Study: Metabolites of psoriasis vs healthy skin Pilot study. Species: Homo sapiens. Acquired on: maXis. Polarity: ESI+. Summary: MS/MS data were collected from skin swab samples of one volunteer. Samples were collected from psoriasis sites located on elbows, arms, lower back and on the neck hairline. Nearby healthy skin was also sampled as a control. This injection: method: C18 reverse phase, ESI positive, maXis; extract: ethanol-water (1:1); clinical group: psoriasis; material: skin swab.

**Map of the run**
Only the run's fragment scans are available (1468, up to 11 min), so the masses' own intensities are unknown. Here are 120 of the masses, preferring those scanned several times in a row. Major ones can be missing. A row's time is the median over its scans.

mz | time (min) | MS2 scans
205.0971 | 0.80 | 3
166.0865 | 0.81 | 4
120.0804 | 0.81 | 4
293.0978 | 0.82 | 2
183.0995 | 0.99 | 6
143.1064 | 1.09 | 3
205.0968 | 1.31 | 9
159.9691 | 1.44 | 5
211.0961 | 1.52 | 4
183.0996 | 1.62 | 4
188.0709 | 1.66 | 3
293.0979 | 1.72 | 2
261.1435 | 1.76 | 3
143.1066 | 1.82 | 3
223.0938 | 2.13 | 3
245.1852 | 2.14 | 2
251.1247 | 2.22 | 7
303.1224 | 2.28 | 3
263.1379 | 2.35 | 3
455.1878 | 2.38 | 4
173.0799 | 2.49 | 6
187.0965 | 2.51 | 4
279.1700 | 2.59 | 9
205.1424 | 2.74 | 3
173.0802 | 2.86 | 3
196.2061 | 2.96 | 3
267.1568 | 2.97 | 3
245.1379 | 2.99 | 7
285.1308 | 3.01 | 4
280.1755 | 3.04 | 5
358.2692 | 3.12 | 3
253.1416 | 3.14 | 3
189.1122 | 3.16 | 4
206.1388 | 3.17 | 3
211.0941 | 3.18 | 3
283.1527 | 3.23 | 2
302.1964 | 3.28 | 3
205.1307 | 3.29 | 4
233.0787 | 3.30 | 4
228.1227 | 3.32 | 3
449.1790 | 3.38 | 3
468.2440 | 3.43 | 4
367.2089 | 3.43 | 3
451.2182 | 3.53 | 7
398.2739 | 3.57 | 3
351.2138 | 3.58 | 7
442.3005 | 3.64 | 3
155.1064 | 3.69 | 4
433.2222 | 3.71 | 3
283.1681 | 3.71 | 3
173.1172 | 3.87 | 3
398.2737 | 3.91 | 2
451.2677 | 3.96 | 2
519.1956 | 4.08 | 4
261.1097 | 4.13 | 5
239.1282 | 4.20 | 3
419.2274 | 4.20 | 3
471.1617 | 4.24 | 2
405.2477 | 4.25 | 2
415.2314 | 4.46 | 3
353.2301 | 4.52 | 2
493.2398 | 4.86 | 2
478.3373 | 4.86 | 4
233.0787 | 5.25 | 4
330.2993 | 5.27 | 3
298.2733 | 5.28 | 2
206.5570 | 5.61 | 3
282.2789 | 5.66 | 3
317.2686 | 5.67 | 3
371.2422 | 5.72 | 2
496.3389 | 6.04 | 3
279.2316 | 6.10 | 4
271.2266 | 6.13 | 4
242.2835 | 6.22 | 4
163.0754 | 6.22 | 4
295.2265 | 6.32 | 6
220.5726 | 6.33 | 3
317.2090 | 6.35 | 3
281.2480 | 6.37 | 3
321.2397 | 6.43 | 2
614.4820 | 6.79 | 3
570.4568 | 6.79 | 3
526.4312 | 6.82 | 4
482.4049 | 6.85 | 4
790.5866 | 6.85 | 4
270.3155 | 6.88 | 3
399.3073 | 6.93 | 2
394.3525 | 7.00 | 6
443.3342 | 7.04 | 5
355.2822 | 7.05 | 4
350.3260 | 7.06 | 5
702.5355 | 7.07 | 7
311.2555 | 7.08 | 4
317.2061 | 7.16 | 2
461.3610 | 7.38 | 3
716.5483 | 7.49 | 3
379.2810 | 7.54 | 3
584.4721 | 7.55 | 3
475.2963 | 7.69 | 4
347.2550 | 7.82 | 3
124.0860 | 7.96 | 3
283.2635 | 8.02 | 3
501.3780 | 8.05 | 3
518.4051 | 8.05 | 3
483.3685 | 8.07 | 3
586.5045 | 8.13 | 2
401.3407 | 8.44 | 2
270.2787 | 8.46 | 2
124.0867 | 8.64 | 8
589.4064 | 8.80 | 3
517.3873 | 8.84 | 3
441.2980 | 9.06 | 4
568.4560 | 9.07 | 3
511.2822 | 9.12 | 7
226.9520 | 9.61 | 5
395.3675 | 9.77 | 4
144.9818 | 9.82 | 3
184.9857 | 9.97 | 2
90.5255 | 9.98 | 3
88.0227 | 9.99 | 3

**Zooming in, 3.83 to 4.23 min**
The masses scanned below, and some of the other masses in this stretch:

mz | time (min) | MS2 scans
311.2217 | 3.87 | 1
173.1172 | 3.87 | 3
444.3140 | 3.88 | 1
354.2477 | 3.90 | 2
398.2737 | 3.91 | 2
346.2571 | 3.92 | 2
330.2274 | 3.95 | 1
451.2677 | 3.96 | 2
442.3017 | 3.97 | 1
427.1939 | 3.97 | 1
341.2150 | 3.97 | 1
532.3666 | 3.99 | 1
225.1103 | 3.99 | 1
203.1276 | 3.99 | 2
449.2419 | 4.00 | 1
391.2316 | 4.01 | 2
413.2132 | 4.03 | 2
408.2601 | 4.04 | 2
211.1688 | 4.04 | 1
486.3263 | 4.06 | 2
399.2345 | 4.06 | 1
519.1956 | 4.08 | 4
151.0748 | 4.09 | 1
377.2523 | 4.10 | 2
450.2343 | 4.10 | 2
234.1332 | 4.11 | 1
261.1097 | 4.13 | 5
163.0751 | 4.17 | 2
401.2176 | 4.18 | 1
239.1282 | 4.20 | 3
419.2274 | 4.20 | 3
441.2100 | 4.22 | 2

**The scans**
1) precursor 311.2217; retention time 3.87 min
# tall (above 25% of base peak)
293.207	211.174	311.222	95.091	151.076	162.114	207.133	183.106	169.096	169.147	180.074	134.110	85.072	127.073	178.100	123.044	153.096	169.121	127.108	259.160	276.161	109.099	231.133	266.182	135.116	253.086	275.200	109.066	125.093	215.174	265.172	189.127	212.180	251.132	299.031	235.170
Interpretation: Precursor loses 2 H2O to 275.200. Peaks explained: 275.200 C18H27O2+, 169.121 C10H17O2+, 151.076 C9H11O2+, 123.044 C7H7O2+. Best ion formula, uncertain: C18H31O4+. Some main peaks are unassigned, so the spectrum may be mixed.

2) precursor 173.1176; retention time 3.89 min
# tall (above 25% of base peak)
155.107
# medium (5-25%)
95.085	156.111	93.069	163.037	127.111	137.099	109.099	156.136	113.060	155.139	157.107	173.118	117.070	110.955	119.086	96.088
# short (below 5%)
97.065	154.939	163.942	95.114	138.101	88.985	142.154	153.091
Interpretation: Precursor loses H2O to 155.107. C9H17O3+; most likely C9H16O3 as [M+H]+. No structure assigned. This scan alone may not settle the call.
Possible structures for C9H16O3 [M+H]+ (probability): Hexacyclonate, O=C(O)CC1(CO)CCCCC1 0.22; 6-(2-hydroxybutyl)oxan-2-one, CCC(O)CC1CCCC(=O)O1 0.08; FA 9:1+1O, O=CCCCCCCCC(=O)O 0.07; 8-oxo-nonanoic acid, CC(=O)CCCCCCC(=O)O 0.06; something else 0.57

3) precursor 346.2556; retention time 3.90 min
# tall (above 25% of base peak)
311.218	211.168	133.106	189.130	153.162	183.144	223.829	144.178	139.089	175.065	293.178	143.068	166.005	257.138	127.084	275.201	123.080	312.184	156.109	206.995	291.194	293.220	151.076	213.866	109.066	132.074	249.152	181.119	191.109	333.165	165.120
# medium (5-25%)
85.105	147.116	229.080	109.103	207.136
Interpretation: Precursor loses H2O + NH3 to 311.218.

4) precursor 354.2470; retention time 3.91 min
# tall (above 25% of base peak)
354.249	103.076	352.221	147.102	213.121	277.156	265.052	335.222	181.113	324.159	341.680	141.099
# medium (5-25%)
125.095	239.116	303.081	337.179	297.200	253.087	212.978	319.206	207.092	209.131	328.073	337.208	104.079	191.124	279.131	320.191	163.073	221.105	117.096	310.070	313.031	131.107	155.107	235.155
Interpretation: Small ions: 155.107 C9H15O2+, 147.102 C7H15O3+, 131.107 C7H15O2+, 103.076 C5H11O2+.

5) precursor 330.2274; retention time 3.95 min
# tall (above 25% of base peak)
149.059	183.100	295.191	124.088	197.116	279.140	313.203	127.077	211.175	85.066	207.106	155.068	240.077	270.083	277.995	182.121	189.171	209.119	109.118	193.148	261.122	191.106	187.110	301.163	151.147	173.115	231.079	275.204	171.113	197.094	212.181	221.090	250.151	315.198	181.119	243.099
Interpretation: Precursor loses H2O + NH3 to 295.191. Peaks explained: 295.191 C17H27O4+, 197.116 C11H17O3+, 149.059 C9H9O2+. Best ion formula, uncertain: C17H32NO5+. Some main peaks are unassigned, so the spectrum may be mixed.

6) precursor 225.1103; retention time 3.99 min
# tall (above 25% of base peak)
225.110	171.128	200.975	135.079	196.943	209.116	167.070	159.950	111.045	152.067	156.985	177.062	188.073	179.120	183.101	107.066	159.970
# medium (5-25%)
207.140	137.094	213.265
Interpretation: Composition C10H18NaO4+; not identified further. Another ion of the same compound would help confirm this. Some main peaks are unassigned, so the spectrum may be mixed.

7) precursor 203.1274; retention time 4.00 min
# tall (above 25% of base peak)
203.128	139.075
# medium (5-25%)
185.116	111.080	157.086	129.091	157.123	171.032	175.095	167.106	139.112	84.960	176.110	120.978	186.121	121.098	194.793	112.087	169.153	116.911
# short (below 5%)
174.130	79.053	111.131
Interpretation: Precursor loses H2O to 185.116, C2H4 to 175.095, CH2O2 to 157.123, C2H6O to 157.086. Composition C10H19O4+; not identified further. This scan alone may not settle the call.
Possible structures for C10H18O4 [M+H]+ (probability): 8-ethoxy-8-oxooctanoic acid, CCOC(=O)CCCCCCC(=O)O 0.10; 2-methoxy-5-[(2R,5S)-5-methoxyoxolan-2-yl]oxolane, COC1CCC(C2CCC(OC)O2)O1 0.05; 7-ethoxy-2-methyl-7-oxoheptanoic acid, CCOC(=O)CCCCC(C)C(=O)O 0.04; something else 0.81

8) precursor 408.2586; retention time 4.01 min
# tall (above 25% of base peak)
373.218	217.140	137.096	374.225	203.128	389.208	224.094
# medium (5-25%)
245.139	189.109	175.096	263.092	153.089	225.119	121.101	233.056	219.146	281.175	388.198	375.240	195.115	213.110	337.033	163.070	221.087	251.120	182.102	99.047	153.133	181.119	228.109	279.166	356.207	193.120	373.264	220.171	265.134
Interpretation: Small ions: 137.096 C9H13O+, 121.101 C9H13+.

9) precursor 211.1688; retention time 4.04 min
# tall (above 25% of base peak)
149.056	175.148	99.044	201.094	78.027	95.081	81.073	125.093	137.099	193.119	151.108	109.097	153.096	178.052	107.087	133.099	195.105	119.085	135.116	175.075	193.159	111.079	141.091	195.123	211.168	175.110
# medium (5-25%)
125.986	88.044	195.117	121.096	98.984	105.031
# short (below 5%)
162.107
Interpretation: Precursor loses H2O to 193.159, 2 H2O to 175.148. Peaks explained: 175.148 C13H19+, 135.116 C10H15+, 99.044 C5H7O2+. Best ion formula, uncertain: C13H23O2+. Some main peaks are unassigned, so the spectrum may be mixed.

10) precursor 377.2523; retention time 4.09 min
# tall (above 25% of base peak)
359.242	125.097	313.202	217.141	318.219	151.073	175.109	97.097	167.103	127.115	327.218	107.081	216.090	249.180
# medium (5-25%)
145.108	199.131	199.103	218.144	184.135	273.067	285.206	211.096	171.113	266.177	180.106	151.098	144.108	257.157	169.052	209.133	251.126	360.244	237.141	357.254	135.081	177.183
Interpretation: Precursor loses H2O to 359.242. Small ions: 171.113 C8H15N2O2+, 151.098 C7H11N4+, 145.108 C5H13N4O+, 135.081 C9H11O+, 107.081 C3H11N2O2+.

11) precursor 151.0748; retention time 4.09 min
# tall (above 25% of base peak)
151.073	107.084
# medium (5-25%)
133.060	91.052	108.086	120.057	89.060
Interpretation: Precursor loses CO2 to 107.084. Small ions: 89.060 C4H9O2+. Often a marker: 89.060 (polyethylene glycol unit); isomers are possible.

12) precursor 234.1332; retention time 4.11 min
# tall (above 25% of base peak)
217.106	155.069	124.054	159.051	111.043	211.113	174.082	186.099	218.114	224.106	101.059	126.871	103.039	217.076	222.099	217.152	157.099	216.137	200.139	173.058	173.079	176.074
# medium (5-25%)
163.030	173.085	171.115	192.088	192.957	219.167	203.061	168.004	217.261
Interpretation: Precursor loses NH3 to 217.106. Best ion formula, uncertain: C10H20NO5+. This scan alone may not settle the call. Some main peaks are unassigned, so the spectrum may be mixed.

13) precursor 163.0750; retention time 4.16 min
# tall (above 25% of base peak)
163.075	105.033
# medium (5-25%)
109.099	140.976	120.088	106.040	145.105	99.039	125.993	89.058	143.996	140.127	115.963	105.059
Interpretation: Composition C10H11O2+; not identified further. This scan alone may not settle the call.

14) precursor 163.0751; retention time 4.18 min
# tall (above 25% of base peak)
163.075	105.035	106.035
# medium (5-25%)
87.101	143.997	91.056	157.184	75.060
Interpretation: Composition C10H11O2+; not identified further. This scan alone may not settle the call.

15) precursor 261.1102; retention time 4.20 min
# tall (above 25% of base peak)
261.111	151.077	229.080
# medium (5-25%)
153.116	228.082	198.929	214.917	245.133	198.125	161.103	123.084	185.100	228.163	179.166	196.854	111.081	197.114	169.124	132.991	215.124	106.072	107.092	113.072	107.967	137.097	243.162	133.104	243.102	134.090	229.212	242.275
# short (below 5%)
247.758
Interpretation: Best ion formula, uncertain: C13H18NaO4+. This scan alone may not settle the call. Some main peaks are unassigned, so the spectrum may be mixed.

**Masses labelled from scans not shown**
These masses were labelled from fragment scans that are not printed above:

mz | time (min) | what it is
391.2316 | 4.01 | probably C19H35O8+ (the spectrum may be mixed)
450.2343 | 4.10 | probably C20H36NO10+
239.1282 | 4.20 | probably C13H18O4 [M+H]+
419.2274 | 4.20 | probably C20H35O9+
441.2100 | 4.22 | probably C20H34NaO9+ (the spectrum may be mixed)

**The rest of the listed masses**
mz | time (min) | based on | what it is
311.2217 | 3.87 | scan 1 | tentatively C18H31O4+ (the spectrum may be mixed)
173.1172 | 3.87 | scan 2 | probably C9H16O3 [M+H]+
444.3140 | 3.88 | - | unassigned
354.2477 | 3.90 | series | probably an ethoxylated polymer, in a series with steps of C2H4O
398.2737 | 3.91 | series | probably an ethoxylated polymer, in a series with steps of C2H4O
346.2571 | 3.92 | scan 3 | unassigned
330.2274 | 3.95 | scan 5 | tentatively C17H32NO5+ (the spectrum may be mixed)
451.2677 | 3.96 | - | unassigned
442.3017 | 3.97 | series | probably an ethoxylated polymer, in a series with steps of C2H4O
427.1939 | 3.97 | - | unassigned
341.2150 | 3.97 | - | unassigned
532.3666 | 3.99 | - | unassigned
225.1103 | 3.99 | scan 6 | probably C10H18NaO4+ (the spectrum may be mixed)
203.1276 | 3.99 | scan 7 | probably C10H19O4+
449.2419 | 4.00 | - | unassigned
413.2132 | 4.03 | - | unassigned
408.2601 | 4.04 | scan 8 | unassigned
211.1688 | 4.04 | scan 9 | tentatively C13H23O2+ (the spectrum may be mixed)
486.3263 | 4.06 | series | probably an ethoxylated polymer, in a series with steps of C2H4O
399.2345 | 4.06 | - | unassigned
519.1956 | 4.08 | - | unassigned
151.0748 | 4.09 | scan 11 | unassigned
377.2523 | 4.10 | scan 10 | unassigned
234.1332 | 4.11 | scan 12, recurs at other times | tentatively C10H20NO5+ (the spectrum may be mixed) (perhaps background, or a peak's tail)
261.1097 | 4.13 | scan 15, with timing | probably [M+Na]+ of the molecule that gives 239.1282 (C13H18O4)
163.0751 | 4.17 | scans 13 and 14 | probably C10H11O2+
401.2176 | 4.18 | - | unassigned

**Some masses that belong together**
- At 4.20 min, 2 masses probably come from one molecule, C13H18O4: 239.1282 [M+H]+ and 261.1097 [M+Na]+.